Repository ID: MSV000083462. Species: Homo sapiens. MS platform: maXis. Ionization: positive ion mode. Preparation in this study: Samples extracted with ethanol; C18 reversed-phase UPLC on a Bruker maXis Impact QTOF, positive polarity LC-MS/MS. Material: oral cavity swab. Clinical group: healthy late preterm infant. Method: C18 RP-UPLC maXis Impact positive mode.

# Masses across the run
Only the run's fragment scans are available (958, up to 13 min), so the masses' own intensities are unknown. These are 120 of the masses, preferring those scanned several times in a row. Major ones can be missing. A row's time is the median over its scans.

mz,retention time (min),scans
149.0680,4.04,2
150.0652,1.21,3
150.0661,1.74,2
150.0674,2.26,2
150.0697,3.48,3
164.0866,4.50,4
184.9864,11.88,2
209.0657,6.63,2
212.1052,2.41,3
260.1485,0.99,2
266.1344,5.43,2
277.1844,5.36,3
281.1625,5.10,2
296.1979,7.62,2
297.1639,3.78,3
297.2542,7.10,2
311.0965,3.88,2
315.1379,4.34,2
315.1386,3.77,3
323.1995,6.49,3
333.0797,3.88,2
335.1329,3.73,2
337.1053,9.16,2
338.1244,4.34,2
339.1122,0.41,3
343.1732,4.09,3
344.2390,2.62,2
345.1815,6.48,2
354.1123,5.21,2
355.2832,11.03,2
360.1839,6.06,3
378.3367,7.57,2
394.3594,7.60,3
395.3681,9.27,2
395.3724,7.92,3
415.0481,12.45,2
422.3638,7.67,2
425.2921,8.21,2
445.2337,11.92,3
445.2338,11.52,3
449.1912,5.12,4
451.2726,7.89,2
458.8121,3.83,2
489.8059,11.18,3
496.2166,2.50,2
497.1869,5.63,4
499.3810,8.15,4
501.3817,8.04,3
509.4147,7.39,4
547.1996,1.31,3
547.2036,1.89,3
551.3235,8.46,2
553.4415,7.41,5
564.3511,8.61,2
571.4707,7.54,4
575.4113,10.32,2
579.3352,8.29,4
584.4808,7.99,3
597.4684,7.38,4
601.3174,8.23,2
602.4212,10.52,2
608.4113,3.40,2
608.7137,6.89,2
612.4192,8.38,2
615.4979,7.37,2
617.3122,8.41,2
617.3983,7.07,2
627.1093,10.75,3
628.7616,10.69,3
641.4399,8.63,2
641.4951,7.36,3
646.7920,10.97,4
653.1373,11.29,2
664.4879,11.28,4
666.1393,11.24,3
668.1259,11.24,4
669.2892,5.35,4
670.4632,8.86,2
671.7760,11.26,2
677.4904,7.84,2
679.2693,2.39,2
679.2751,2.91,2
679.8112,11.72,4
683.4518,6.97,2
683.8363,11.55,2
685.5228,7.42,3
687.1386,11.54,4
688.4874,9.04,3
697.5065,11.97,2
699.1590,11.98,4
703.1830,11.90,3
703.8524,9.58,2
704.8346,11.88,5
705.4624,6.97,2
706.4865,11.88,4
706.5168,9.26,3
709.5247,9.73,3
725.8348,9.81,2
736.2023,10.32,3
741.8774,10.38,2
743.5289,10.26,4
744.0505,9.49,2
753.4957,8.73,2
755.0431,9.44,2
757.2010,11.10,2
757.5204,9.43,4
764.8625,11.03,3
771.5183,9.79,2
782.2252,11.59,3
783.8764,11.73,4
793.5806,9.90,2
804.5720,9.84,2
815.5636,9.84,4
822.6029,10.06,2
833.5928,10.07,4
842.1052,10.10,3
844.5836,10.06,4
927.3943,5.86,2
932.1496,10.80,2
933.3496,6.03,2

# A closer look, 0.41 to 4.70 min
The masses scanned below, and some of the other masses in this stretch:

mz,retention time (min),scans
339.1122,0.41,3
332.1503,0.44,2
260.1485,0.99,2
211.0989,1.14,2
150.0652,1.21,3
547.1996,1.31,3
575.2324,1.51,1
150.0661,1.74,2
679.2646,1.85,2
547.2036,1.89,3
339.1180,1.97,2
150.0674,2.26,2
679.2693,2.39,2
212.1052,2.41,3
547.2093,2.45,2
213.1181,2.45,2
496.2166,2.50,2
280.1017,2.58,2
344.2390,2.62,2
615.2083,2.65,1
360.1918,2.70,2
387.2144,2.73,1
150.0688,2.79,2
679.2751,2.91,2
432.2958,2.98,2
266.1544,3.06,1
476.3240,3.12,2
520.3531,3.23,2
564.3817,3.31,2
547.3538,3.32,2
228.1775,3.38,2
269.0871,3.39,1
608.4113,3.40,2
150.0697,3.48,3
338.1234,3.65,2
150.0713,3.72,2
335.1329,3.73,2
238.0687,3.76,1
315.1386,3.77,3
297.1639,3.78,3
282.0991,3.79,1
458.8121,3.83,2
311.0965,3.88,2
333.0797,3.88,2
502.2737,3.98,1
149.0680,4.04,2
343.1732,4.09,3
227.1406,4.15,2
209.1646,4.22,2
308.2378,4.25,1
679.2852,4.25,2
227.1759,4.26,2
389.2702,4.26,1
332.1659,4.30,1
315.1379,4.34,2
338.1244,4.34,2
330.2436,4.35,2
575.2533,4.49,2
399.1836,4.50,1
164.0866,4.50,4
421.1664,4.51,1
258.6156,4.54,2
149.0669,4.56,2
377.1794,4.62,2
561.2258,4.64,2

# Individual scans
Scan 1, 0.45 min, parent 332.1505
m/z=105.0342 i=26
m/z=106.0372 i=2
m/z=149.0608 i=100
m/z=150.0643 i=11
C18H18O5, seen as [M+NH4]+; assigned to Diethylene glycol dibenzoate, O=C(OCCOCCOC(=O)c1ccccc1)c1ccccc1. Estimated probability 0.97. Class: Benzene and substituted derivatives.
Structure candidates for C18H18O5 [M+NH4]+, most likely first: Diethylene glycol dibenzoate, O=C(OCCOCCOC(=O)c1ccccc1)c1ccccc1 0.97; none of these 0.03
Peaks: 149.0608 = C9H9O2+ (piece *CCOC(=O)c1ccccc1); 105.0342 = C7H5O+ benzoyl

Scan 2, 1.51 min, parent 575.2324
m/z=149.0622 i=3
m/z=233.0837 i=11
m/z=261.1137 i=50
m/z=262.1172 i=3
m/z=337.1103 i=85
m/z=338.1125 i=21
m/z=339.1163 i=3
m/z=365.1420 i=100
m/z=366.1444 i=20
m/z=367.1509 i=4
Composition C26H39O14+; not identified further. Another ion of the same compound would help confirm this. Estimated probability 0.90.
Peaks: 365.1420 = C15H25O10+; 337.1103 = C13H21O10+; 261.1137 = C15H17O4+; 233.0837 = C13H13O4+

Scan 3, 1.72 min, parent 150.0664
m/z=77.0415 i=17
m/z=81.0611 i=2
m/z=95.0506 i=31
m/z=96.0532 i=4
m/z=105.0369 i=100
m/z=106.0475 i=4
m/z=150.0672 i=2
Ion C7H8N3O+, likely [M+H]+ of C7H7N3O; structure open. Much of the strong signal is not assigned to this ion.

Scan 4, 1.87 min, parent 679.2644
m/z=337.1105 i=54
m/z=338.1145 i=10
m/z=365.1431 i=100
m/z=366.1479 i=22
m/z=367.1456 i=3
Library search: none. Tentative formulas, best first: C33H43O15+ 0.26.

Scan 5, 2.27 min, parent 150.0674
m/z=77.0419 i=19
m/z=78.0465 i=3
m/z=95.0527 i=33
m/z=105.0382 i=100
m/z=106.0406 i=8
Ion C7H8N3O+, likely [M+H]+ of C7H7N3O; structure open. Much of the strong signal is not assigned to this ion.

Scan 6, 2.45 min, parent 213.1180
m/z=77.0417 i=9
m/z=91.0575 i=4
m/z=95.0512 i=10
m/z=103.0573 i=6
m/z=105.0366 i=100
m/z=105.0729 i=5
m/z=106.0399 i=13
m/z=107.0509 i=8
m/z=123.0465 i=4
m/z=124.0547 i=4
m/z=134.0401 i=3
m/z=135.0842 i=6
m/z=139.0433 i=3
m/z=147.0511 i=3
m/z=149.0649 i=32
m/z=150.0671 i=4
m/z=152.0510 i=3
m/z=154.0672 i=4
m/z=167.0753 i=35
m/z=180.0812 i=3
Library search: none. Formula: undetermined. Precursor loses C2H6O to 167.0753.

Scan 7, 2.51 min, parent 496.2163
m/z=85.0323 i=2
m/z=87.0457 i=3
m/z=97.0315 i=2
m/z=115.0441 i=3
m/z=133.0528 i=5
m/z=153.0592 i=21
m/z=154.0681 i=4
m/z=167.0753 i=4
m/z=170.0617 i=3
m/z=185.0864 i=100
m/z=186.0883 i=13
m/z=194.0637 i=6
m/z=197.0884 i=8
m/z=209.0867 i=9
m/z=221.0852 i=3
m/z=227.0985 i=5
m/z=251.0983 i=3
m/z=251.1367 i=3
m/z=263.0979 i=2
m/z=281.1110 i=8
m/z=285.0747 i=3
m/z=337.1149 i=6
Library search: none. Tentative formulas, best first: C28H34NO5S+ 0.20.

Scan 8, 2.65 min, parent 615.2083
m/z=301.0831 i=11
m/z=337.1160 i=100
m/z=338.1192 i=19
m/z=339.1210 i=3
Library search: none. Tentative formulas, best first: C31H35O13+ 0.24.

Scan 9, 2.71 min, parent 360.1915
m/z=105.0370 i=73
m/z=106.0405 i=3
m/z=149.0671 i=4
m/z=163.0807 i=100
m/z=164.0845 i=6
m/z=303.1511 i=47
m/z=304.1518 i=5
Composition C19H26N3O4+; not identified further. A better scan would help confirm this. Much of the strong signal is not assigned to this ion.

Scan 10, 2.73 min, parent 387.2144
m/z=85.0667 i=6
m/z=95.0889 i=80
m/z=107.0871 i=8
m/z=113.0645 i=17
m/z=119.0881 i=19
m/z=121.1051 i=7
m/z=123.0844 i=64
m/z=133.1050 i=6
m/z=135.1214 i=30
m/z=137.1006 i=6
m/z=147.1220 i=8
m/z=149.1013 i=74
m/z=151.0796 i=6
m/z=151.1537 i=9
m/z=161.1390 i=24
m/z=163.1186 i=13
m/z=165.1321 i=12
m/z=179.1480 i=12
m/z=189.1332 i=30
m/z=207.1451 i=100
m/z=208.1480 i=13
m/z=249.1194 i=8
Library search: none. Formula: undetermined. By mass alone: 107.0871 C8H11+, 85.0667 C5H9O+.

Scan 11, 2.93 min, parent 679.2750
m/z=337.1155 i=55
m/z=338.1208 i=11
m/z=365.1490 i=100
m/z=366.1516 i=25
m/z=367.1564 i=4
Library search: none. Tentative formulas, best first: C37H43O12+ 0.17.

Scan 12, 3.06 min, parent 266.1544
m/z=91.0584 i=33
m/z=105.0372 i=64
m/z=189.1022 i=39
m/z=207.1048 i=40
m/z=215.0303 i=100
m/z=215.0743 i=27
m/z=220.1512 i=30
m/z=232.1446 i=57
Composition C16H21NNaO+; not identified further. Another ion of the same compound would help confirm this. Much of the strong signal is not assigned to this ion.

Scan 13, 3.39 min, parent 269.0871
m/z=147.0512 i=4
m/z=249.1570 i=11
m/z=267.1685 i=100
Ion formula probably C13H14N2NaO3+. Another ion of the same compound would help confirm this. Much of the strong signal is not assigned to this ion.

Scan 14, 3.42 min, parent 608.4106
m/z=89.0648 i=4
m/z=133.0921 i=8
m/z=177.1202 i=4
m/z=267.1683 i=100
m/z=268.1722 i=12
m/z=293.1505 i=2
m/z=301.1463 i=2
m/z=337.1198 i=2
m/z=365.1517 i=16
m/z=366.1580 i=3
C33H56F2N5OS+ fits the precursor's mass; [M+H]+ of C33H55F2N5OS. Structure not assigned.
Peaks: 365.1517 = C19H23F2N2OS+; 177.1202 = C8H15F2N2+

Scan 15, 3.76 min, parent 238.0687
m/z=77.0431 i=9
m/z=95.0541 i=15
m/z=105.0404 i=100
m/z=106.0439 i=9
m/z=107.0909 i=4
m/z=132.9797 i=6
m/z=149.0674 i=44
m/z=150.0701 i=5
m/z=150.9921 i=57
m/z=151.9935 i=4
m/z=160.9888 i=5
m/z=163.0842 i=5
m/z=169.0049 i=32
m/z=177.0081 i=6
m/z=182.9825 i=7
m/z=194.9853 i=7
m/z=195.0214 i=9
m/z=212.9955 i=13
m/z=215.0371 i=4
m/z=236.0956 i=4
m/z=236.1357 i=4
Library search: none. Tentative formulas, best first: C11H12NO5+ 0.17.

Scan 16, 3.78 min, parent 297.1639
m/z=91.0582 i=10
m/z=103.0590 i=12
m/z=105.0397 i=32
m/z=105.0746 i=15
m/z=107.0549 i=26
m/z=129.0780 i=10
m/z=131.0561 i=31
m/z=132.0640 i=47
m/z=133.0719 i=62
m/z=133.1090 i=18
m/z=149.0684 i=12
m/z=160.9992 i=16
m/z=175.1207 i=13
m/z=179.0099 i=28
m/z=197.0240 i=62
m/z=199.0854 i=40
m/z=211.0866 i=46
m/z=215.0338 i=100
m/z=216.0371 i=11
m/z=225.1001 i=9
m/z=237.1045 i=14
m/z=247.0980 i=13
Ion formula probably C18H21N2O2+. A better scan would help confirm this. Much of the strong signal is not assigned to this ion.

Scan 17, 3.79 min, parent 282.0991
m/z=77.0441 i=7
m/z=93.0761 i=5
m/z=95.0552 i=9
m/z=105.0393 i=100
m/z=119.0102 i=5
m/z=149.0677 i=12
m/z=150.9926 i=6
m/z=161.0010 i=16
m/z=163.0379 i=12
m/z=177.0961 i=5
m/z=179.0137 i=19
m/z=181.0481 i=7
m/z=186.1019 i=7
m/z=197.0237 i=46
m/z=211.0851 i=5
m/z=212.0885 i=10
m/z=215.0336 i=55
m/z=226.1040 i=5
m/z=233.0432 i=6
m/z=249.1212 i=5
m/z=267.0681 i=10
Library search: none. Formula: undetermined.

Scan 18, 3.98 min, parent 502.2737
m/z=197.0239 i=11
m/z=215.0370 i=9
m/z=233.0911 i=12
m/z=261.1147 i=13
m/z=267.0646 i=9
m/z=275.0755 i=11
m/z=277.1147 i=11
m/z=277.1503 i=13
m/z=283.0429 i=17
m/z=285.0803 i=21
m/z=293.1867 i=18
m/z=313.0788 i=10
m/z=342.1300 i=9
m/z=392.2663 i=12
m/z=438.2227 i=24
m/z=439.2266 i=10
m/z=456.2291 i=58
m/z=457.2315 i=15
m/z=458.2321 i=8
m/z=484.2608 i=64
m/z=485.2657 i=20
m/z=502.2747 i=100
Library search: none. Formula: undetermined. Precursor loses H2O to 484.2608, C2H6O to 456.2291.

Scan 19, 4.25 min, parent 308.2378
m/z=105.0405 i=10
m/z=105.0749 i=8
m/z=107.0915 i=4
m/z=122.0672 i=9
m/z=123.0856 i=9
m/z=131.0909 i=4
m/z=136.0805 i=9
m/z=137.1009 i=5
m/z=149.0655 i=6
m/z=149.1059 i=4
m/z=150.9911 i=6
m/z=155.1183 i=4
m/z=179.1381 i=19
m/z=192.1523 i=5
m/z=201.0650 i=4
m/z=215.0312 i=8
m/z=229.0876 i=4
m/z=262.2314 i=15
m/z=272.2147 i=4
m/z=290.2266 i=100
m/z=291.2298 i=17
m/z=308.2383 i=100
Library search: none. Formula: undetermined. Precursor loses H2O to 290.2266, CH2O2 to 262.2314.

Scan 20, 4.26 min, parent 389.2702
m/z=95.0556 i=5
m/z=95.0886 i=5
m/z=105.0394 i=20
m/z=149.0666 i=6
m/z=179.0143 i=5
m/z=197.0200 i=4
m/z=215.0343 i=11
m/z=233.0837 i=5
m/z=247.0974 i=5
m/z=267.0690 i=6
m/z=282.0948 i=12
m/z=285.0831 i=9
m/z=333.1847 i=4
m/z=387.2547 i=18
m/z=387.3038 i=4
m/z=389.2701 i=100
Composition C24H37O4+; not identified further. A better scan would help confirm this.

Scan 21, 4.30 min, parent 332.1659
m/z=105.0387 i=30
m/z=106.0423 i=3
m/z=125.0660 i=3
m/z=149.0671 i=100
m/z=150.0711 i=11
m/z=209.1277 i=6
Composition C16H27ClNO4+; not identified further. Estimated probability 0.94.

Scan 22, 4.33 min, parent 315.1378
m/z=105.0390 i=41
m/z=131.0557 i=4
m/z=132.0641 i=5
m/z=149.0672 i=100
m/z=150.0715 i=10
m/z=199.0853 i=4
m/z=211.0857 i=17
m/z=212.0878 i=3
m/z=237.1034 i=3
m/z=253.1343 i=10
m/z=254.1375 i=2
Ion formula probably C17H19N2O4+. A better scan would help confirm this. Estimated probability 0.54.
Peaks: 253.1343 = C16H17N2O+ (loss of CH2O3); 211.0857 = C13H11N2O+; 199.0853 = C12H11N2O+; 132.0641 = C5H10NO3+

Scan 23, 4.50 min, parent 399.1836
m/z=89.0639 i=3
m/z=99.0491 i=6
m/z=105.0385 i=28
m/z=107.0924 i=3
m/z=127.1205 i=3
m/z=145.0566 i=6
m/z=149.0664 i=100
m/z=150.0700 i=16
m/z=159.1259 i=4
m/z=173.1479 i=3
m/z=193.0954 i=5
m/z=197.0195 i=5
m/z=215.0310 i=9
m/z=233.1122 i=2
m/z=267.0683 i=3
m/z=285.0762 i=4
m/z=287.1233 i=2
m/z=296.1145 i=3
Ion formula probably C23H27O6+. A better scan would help confirm this. Much of the strong signal is not assigned to this ion.

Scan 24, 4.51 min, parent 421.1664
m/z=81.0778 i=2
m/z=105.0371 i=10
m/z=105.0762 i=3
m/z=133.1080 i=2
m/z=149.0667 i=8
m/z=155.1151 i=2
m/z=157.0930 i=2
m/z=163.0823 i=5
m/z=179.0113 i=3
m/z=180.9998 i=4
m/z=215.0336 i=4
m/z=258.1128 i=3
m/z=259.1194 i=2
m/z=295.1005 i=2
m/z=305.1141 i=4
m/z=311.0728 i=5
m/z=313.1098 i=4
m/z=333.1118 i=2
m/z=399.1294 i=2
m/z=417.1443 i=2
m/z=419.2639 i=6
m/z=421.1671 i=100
Ion formula probably C23H26NaO6+. Another ion of the same compound would help confirm this.

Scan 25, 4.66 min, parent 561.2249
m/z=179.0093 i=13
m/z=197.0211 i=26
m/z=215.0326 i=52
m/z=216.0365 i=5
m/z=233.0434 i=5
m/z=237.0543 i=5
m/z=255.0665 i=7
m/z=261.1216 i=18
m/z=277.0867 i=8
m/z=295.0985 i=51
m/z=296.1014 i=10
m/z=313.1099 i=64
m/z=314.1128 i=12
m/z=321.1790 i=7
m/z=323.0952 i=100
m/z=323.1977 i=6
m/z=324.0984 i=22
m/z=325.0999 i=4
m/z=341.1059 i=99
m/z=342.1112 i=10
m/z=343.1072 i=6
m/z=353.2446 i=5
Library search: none. Tentative formulas, best first: C31H33N2O8+ 0.21; C28H37N2O8S+ 0.08.

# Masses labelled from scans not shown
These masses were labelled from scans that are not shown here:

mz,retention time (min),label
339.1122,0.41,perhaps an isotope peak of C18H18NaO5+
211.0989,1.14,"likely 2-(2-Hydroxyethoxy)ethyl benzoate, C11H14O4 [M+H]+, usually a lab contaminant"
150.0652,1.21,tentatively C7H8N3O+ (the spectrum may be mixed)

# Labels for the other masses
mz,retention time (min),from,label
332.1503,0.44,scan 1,"Diethylene glycol dibenzoate, C18H18O5 [M+NH4]+, usually a lab contaminant"
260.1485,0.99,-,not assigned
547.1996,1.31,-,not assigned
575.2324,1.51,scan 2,probably C26H39O14+
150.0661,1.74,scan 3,probably C7H7N3O [M+H]+ (the spectrum may be mixed)
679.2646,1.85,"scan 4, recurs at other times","not assigned (perhaps background, or a peak's tail)"
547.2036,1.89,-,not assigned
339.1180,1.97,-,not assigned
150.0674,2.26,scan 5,probably C7H7N3O [M+H]+ (the spectrum may be mixed)
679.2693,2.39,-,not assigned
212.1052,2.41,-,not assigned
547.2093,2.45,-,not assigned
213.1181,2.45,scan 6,not assigned
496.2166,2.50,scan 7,not assigned
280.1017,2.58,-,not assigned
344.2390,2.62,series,"probably an ethoxylated polymer, one of a series 44.026 Da apart in neutral mass"
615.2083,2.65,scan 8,not assigned
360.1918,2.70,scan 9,probably C19H26N3O4+ (the spectrum may be mixed)
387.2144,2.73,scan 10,not assigned
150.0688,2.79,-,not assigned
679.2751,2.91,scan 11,not assigned
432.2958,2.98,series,"probably an ethoxylated polymer, one of a series 44.026 Da apart in neutral mass"
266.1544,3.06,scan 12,probably C16H21NNaO+ (the spectrum may be mixed)
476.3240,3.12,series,"probably an ethoxylated polymer, one of a series 44.026 Da apart in neutral mass"
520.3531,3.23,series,"probably an ethoxylated polymer, one of a series 44.026 Da apart in neutral mass"
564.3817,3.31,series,"probably an ethoxylated polymer, one of a series 44.026 Da apart in neutral mass"
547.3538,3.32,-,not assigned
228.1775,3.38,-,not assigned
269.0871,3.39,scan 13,tentatively C13H14N2NaO3+ (the spectrum may be mixed)
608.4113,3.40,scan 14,probably C33H55F2N5OS [M+H]+
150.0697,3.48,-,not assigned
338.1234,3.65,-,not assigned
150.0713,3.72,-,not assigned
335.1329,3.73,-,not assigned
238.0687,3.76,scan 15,not assigned
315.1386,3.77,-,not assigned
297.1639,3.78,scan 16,tentatively C18H21N2O2+ (the spectrum may be mixed)
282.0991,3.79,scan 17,not assigned
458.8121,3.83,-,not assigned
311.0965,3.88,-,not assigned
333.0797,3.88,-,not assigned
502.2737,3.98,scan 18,not assigned
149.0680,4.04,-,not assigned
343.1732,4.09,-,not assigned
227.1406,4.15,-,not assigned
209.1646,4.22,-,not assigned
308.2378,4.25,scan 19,not assigned
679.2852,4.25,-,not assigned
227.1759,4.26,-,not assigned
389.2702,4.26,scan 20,probably C24H37O4+
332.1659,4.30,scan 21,C16H27ClNO4+
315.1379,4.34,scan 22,tentatively C17H19N2O4+
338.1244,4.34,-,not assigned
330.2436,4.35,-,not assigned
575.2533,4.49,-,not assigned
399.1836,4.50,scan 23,tentatively C23H27O6+ (the spectrum may be mixed)
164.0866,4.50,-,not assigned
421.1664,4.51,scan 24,tentatively C23H26NaO6+
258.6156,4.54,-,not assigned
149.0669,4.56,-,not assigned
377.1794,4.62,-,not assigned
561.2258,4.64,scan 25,not assigned